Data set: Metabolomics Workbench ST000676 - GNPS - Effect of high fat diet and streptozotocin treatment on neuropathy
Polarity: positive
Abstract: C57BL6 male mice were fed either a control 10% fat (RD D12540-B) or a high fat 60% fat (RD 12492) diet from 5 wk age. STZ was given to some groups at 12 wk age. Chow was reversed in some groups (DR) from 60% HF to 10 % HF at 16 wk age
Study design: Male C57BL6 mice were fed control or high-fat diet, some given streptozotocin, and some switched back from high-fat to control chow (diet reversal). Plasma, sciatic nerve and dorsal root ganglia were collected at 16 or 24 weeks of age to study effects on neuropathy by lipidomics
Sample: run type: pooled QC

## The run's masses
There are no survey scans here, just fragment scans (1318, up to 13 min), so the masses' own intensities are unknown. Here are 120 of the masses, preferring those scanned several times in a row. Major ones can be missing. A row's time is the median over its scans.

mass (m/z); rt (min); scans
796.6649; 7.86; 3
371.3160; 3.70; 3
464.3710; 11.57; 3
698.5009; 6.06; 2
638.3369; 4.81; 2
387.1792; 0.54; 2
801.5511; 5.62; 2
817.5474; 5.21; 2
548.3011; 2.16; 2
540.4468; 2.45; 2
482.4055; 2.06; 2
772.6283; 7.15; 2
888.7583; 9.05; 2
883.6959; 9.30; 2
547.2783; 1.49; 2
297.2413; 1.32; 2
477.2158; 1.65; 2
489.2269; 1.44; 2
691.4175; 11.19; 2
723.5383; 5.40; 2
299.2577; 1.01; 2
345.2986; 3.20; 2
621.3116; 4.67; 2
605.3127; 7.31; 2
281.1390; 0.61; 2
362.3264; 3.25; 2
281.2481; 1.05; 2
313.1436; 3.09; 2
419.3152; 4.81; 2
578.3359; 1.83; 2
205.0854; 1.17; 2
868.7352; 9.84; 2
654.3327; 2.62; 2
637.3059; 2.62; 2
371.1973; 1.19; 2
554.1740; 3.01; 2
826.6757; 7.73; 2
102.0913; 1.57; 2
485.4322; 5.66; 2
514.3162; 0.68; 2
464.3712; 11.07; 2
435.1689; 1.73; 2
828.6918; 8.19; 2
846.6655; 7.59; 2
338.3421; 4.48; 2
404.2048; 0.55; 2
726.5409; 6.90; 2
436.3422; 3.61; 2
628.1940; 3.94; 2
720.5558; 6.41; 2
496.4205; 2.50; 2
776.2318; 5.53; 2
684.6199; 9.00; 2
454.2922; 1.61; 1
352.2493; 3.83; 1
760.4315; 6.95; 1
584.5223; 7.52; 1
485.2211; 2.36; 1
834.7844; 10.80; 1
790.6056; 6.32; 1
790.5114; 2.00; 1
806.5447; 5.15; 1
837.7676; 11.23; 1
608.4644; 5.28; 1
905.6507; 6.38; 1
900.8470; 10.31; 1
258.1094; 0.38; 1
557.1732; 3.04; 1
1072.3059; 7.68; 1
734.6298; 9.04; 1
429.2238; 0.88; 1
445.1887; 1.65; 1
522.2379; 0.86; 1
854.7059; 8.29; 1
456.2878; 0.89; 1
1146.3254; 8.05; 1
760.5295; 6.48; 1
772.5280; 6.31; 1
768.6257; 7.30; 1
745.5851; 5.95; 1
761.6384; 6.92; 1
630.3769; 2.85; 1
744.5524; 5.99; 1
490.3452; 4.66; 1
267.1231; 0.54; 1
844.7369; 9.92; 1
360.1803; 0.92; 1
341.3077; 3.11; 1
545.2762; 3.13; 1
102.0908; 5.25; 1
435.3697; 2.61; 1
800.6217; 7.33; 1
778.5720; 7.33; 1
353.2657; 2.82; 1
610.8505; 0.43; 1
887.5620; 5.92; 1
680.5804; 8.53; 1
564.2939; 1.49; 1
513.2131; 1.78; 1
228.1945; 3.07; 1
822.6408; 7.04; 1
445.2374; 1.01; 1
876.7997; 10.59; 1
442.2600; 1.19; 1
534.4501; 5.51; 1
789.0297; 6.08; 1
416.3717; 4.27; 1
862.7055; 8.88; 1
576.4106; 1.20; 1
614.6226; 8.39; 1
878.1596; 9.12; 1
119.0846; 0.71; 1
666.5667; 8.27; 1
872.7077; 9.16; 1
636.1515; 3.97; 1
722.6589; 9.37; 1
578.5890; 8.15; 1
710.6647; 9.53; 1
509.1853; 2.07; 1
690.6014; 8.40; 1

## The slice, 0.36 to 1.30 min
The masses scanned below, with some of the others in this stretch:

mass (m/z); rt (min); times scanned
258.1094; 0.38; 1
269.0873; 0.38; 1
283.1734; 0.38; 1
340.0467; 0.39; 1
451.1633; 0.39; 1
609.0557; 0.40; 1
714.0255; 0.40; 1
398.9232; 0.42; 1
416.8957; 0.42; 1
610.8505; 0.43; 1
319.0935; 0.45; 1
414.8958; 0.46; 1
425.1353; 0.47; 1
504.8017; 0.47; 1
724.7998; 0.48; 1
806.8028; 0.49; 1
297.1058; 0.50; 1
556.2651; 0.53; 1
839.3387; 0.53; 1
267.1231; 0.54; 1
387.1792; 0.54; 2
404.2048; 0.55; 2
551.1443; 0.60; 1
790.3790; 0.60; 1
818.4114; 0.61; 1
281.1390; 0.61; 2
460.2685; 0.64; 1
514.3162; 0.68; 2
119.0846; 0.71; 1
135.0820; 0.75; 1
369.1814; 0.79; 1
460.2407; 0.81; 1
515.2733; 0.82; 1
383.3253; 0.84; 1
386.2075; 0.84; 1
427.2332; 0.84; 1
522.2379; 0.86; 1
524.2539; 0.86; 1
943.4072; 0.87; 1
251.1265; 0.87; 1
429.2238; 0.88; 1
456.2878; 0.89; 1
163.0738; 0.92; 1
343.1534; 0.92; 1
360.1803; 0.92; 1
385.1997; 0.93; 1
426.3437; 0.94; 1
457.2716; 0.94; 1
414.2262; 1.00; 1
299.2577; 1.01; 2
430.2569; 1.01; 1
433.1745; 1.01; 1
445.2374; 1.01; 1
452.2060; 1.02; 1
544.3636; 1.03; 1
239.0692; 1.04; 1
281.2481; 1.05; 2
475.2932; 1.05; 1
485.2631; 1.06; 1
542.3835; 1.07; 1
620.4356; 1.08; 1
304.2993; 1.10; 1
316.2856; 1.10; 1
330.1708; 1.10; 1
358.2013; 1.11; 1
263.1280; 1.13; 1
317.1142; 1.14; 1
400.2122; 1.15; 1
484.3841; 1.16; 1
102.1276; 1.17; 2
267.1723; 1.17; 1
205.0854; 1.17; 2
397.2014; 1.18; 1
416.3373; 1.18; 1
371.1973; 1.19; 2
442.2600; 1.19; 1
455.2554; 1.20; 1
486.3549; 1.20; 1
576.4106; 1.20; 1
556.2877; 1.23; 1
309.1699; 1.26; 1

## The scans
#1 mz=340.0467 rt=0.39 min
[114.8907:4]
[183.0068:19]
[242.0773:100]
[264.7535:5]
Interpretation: Formula candidates: C14H14NO7S+, score 0.51. Top candidate: [M+H]+ of C14H13NO7S. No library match.

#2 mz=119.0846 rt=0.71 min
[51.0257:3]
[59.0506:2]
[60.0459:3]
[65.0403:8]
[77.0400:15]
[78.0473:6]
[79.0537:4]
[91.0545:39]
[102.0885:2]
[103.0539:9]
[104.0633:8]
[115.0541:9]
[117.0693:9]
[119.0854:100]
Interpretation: Composition C9H11+; not identified further. Class: Benzene and substituted derivatives.
Peak formulas, by exact mass: 119.0854 precursor; 103.0539 C8H7+; 91.0545 C7H7+; 79.0537 C6H7+; 78.0473 C6H6+•

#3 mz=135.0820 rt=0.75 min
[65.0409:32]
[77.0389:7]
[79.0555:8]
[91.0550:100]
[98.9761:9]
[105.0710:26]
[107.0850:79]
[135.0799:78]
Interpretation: Losses from the precursor: CH2O to 105.0710. Fragments with one fitting formula: 91.0550 C7H7+, 77.0389 C6H5+. Formula: undetermined. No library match.

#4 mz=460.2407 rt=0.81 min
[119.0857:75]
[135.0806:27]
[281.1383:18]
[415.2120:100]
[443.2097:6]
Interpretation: Fragments with one fitting formula: 135.0806 C9H11O+, 119.0857 C9H11+. Formula: undetermined. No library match.

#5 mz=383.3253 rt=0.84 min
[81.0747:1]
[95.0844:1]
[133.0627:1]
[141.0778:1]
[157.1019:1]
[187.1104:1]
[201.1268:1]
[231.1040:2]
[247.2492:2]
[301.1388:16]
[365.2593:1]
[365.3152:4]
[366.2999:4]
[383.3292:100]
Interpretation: Losses from the precursor: NH3 to 366.2999, H2O to 365.3152. Fragments with one fitting formula: 157.1019 C12H13+. Formula: undetermined. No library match.

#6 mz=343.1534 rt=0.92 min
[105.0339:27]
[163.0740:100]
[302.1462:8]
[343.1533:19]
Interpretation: Composition C20H23O5+; not identified further. A better scan would help confirm this.

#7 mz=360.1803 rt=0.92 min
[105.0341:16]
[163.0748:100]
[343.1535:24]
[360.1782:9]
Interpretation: [M+NH4]+ of C20H22O5; a weak lead is Di(propylene glycol) dibenzoate, CC(COCC(C)OC(=O)c1ccccc1)OC(=O)c1ccccc1 or something close to it.
Ranked candidates for C20H22O5 [M+NH4]+: Di(propylene glycol) dibenzoate, CC(COCC(C)OC(=O)c1ccccc1)OC(=O)c1ccccc1: 40%; 3-(3-benzoyloxypropoxy)propyl benzoate, O=C(OCCCOCCCOC(=O)c1ccccc1)c1ccccc1: 8%; 2-(2-benzoyloxypropoxy)propyl benzoate, CC(COC(=O)c1ccccc1)OCC(C)OC(=O)c1ccccc1: 4%; 2-(1-benzoyloxypropan-2-yloxy)propyl benzoate, CC(COC(=O)c1ccccc1)OC(C)COC(=O)c1ccccc1: 3%; something else: 45%
Peak formulas, by exact mass: 360.1782 precursor; 343.1535 C20H23O5+; 163.0748 C10H11O2+; 105.0341 C7H5O+

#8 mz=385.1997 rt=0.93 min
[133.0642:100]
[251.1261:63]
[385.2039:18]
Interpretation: Composition C23H29O5+; not identified further.
Peak formulas, by exact mass: 385.2039 precursor; 251.1261 C14H19O4+; 133.0642 C9H9O+

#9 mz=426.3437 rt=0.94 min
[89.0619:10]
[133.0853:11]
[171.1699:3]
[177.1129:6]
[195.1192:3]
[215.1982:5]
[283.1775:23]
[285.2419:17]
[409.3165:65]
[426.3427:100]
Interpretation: [M+NH4]+ of C21H44O7; best candidate, uncertain: CCCCCCCCCOCCOCCOCCOCCOCCOCCO.
Ranked candidates for C21H44O7 [M+NH4]+: CCCCCCCCCOCCOCCOCCOCCOCCOCCO: 50%; something else: 50%
Peak formulas, by exact mass: 426.3427 precursor; 409.3165 C21H45O7+; 177.1129 C8H17O4+; 133.0853 C6H13O3+

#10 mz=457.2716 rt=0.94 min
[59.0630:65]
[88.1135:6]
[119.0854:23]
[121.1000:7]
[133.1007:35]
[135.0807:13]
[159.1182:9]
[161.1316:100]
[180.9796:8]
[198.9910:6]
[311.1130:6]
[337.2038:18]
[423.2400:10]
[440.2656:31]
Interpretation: Fragments with one fitting formula: 161.1316 C12H17+, 135.0807 C9H11O+, 133.1007 C10H13+, 119.0854 C9H11+. Formula: undetermined. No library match.

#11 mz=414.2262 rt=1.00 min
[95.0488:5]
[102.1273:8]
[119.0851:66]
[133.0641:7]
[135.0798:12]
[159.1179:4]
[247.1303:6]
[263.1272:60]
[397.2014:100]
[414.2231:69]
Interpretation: Losses from the precursor: NH3 to 397.2014. Fragments with one fitting formula: 119.0851 C9H11+, 102.1273 C6H16N+. Formula: undetermined. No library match. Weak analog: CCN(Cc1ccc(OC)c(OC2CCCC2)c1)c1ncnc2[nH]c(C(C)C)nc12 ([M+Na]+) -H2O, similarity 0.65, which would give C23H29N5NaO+.

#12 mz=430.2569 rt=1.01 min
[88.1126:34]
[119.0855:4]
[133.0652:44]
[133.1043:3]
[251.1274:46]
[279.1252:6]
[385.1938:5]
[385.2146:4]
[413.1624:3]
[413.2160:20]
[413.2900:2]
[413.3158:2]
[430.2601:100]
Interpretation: Fragments with one fitting formula: 119.0855 C9H11+, 88.1126 C5H14N+. Formula: undetermined. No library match.

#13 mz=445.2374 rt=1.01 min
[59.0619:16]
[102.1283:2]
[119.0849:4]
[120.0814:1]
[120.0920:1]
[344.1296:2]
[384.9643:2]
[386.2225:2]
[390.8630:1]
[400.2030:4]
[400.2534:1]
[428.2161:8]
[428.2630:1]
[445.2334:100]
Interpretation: Fragments with one fitting formula: 120.0814 C8H10N+, 119.0849 C9H11+, 102.1283 C6H16N+. Formula: undetermined. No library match.

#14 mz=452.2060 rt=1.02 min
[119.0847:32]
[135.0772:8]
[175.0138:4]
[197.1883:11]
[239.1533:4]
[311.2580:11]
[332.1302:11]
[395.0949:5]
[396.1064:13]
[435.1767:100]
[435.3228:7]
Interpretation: Fragments with one fitting formula: 119.0847 C9H11+. Formula candidates: C18H34N3O8S+, score 0.43. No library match.

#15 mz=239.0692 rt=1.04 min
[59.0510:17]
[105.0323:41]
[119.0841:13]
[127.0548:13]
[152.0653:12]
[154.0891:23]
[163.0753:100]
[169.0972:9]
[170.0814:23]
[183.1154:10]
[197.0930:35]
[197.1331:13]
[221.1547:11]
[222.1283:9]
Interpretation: Fragments with one fitting formula: 127.0548 C10H7+. Formula: undetermined. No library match.

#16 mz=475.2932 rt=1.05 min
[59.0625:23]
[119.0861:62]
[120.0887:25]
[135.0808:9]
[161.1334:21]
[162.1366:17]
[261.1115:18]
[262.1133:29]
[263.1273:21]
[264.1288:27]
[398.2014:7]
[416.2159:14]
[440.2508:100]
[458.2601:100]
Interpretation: Fragments with one fitting formula: 135.0808 C9H11O+, 119.0861 C9H11+. Formula: undetermined. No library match.

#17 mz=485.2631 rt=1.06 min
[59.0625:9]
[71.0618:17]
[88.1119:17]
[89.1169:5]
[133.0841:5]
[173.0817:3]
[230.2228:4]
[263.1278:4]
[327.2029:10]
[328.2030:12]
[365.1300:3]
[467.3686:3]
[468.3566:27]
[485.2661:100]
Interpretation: Fragments with one fitting formula: 88.1119 C5H14N+. Formula: undetermined. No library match.

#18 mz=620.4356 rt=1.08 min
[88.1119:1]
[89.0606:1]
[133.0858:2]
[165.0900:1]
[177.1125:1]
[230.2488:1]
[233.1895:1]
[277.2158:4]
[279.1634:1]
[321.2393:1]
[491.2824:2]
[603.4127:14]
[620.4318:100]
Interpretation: [M+NH4]+ of C32H58O10; best candidate, uncertain: Igepal CA, CC(C)(C)CC(C)(C)c1ccc(OCCOCCOCCOCCOCCOCCOCCOCCOCCO)cc1.
Ranked candidates for C32H58O10 [M+NH4]+: Igepal CA, CC(C)(C)CC(C)(C)c1ccc(OCCOCCOCCOCCOCCOCCOCCOCCOCCO)cc1: 56%; CCCCCCCCc1ccc(OCCOCCOCCOCCOCCOCCOCCOCCOCCO)cc1: 13%; something else: 31%
Peak formulas, by exact mass: 620.4318 precursor; 603.4127 C32H59O10+; 491.2824 C24H43O10+; 277.2158 C18H29O2+; 233.1895 C16H25O+; 230.2488 C14H32NO+; 177.1125 C8H17O4+; 165.0900 C10H13O2+; 133.0858 C6H13O3+

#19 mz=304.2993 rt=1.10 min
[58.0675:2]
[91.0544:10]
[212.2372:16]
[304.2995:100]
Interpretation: [M]+ of C21H38N: Benzododecinium, CCCCCCCCCCCC[N+](C)(C)Cc1ccccc1, or an isomer much like it.
Peak formulas, by exact mass: 304.2995 precursor; 212.2372 C14H30N+; 91.0544 C7H7+

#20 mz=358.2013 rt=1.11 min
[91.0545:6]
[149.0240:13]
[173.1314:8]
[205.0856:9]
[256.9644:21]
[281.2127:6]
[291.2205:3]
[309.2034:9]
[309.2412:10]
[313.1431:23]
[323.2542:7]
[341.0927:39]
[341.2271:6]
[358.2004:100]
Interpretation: Losses from the precursor: C2H7N to 313.1431. Fragments with one fitting formula: 91.0545 C7H7+. Formula: undetermined. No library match.

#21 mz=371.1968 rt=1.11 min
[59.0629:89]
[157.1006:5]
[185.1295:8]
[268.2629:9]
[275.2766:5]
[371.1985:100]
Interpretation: Ion formula probably C21H27N2O4+. Another ion of the same compound would help confirm this.

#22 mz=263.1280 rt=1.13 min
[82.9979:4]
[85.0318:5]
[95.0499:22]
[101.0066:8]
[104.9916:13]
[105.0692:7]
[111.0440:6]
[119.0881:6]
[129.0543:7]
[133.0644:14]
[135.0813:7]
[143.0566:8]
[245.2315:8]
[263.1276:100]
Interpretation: Composition C15H19O4+; not identified further.

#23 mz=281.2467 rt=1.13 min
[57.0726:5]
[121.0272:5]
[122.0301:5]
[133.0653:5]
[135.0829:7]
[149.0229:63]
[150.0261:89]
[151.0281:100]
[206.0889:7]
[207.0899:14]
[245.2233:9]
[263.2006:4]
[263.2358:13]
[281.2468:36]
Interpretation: Ion formula probably C18H33O2+. Another ion of the same compound would help confirm this. Much of the strong signal is not assigned to this ion.

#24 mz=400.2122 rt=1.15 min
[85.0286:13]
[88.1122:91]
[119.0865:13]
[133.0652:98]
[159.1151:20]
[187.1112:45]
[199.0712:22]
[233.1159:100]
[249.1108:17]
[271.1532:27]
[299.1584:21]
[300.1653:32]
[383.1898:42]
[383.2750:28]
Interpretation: Ion formula probably C23H30NO5+.
Peak formulas, by exact mass: 271.1532 C14H23O5+; 249.1108 C14H17O4+; 233.1159 C14H17O3+; 187.1112 C13H15O+; 133.0652 C9H9O+; 85.0286 C4H5O2+

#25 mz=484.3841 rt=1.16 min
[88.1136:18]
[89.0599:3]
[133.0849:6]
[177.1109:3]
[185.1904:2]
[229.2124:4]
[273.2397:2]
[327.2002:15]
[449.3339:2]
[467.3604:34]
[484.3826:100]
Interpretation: Composition C24H54NO8+; not identified further. A better scan would help confirm this.

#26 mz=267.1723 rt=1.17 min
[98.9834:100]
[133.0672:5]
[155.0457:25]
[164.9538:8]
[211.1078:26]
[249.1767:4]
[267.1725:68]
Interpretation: [M+H]+ of C12H27O4P; best candidate, uncertain: Tributyl phosphate, CCCCOP(=O)(OCCCC)OCCCC. A better scan would help confirm this.
Ranked candidates for C12H27O4P [M+H]+: Tributyl phosphate, CCCCOP(=O)(OCCCC)OCCCC: 67%; Triisobutyl phosphate, CC(C)COP(=O)(OCC(C)C)OCC(C)C: 5%; something else: 28%
Peak formulas, by exact mass: 267.1725 precursor; 155.0457 C4H12O4P+; 98.9834 H4O4P+

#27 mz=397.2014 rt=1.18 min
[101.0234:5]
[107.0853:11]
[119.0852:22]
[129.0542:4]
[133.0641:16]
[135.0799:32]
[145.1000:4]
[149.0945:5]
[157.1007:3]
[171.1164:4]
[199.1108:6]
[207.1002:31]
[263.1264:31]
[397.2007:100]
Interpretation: Ion formula probably C24H29O5+.
Ranked candidates for C24H30O6 [M+H-H2O]+: Dimethyldibenzylidene sorbitol, Cc1ccc(C2OC3COC(c4ccc(C)c(C)c4)OC3C(C(O)CO)O2)cc1C: 10%; Cc1cc(C)cc(C2OC3COC(c4cc(C)cc(C)c4)OC3C(C(O)CO)O2)c1: 3%; something else: 87%
Peak formulas, by exact mass: 397.2007 precursor; 263.1264 C15H19O4+; 207.1002 C12H15O3+; 199.1108 C14H15O+; 171.1164 C13H15+; 157.1007 C12H13+; 145.1000 C11H13+; 135.0799 C9H11O+; 133.0641 C9H9O+; 129.0542 C6H9O3+; 119.0852 C9H11+; 107.0853 C8H11+; 101.0234 C4H5O3+

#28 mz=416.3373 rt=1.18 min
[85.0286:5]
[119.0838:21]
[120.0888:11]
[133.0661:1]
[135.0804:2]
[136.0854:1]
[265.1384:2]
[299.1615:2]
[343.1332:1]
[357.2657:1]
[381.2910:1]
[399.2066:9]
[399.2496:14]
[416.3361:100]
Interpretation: Fragments with one fitting formula: 135.0804 C9H11O+, 85.0286 C4H5O2+. Formula: undetermined. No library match.

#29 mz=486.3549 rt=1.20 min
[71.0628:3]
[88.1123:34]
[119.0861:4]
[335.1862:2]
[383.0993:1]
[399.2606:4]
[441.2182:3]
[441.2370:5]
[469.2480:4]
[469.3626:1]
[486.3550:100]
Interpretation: Fragments with one fitting formula: 119.0861 C9H11+, 88.1123 C5H14N+. Formula: undetermined. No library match.

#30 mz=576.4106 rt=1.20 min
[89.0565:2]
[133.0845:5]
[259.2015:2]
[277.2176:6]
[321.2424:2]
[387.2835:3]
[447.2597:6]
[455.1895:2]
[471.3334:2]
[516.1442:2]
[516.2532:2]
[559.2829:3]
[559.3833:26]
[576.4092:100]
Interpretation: [M+NH4]+ of C30H54O9; best candidate, uncertain: Anapoe-X-114, CC(C)(C)CC(C)(C)c1ccc(OCCOCCOCCOCCOCCOCCOCCOCCO)cc1. A better scan would help confirm this.
Ranked candidates for C30H54O9 [M+NH4]+: Anapoe-X-114, CC(C)(C)CC(C)(C)c1ccc(OCCOCCOCCOCCOCCOCCOCCOCCO)cc1: 56%; something else: 44%
Peak formulas, by exact mass: 576.4092 precursor; 559.3833 C30H55O9+; 447.2597 C22H39O9+; 277.2176 C18H29O2+

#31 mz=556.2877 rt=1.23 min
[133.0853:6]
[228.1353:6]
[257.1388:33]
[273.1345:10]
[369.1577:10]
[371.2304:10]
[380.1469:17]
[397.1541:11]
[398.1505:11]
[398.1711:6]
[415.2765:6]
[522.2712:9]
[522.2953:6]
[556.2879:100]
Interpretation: Formula: undetermined. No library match.

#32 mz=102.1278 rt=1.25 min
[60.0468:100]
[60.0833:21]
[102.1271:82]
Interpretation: Ion formula probably C6H16N+.

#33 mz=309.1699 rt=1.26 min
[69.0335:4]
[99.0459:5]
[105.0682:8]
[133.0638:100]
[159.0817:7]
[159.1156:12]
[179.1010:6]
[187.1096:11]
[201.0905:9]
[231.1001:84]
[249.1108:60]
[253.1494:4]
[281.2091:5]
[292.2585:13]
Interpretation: Ion formula probably C17H25O5+. A better scan would help confirm this.
Peak formulas, by exact mass: 249.1108 C14H17O4+; 231.1001 C14H15O3+; 133.0638 C9H9O+; 69.0335 C4H5O+

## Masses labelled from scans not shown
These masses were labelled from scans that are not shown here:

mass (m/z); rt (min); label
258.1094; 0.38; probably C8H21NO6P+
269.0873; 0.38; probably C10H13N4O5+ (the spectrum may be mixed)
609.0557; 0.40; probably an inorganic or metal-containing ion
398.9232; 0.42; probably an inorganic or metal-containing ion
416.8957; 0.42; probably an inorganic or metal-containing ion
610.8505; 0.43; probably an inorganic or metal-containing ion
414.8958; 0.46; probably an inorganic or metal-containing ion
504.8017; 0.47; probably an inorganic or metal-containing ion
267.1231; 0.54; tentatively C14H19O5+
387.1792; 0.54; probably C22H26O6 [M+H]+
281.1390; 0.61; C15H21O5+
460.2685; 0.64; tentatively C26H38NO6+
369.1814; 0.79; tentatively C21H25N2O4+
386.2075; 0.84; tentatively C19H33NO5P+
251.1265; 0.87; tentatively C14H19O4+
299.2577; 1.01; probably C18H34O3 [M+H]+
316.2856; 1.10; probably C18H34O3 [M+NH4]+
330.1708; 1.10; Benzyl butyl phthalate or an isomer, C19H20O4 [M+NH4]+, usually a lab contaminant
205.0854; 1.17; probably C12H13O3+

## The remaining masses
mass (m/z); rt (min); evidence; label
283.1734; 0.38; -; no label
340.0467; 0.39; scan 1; no label
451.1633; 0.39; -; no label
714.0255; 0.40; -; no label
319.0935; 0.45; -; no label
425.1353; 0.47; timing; probably [M+K]+ of the molecule that gives 387.1792 (C22H26O6)
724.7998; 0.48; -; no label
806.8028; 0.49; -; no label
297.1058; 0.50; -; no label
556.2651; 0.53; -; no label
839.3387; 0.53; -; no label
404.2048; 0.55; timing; probably [M+NH4]+ of the molecule that gives 387.1792 (C22H26O6)
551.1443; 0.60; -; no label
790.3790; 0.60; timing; probably [2M+NH4]+ of the molecule that gives 387.1792 (C22H26O6)
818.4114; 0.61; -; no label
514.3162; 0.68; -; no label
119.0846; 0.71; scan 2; C9H11+
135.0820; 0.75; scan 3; no label
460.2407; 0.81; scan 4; no label
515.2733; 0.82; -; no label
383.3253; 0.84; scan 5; no label
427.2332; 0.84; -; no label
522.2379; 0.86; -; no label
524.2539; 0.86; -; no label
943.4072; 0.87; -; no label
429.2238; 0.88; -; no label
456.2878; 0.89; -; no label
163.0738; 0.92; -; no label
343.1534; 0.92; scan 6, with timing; probably [M+H]+ of the molecule that gives 360.1803 (tentatively Di(propylene glycol) dibenzoate or an isomer), usually a lab contaminant
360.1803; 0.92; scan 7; tentatively Di(propylene glycol) dibenzoate or an isomer, C20H22O5 [M+NH4]+, usually a lab contaminant
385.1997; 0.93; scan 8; C23H29O5+
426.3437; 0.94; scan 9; tentatively CCCCCCCCCOCCOCCOCCOCCOCCOCCO, C21H44O7 [M+NH4]+, usually a lab contaminant
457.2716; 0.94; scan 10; no label
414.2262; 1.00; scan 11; no label
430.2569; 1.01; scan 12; no label
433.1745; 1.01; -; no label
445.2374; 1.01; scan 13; no label
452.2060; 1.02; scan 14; no label
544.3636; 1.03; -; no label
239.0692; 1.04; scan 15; no label
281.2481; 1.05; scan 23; tentatively C18H33O2+ (the spectrum may be mixed)
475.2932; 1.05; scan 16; no label
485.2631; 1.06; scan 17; no label
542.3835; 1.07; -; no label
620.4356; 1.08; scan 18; tentatively Igepal CA, C32H58O10 [M+NH4]+, usually a lab contaminant
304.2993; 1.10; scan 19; Benzododecinium or an isomer, C21H38N [M]+, usually a lab contaminant
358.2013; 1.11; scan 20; no label
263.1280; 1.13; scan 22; probably C15H19O4+
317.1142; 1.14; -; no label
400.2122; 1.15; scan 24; tentatively C23H30NO5+
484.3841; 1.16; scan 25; probably C24H54NO8+
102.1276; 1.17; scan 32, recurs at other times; tentatively C6H16N+ (perhaps background, or a peak's tail)
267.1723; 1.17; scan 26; tentatively Tributyl phosphate, C12H27O4P [M+H]+, usually a lab contaminant
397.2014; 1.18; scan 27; tentatively C24H29O5+
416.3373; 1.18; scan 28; no label
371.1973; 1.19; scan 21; tentatively C21H27N2O4+
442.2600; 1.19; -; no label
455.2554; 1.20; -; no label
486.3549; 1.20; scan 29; no label
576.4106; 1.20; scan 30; tentatively Anapoe-X-114, C30H54O9 [M+NH4]+, usually a lab contaminant
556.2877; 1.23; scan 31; no label
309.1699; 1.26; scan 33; tentatively C17H25O5+

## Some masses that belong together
- At 0.54 min, 4 masses probably come from one molecule, C22H26O6: 387.1792 [M+H]+, 404.2048 [M+NH4]+, 425.1353 [M+K]+ and 790.3790 [2M+NH4]+.
- At 0.92 min, 2 masses probably come from one molecule, tentatively Di(propylene glycol) dibenzoate or an isomer (C20H22O5), usually a lab contaminant: 360.1803 [M+NH4]+ and 343.1534 [M+H]+.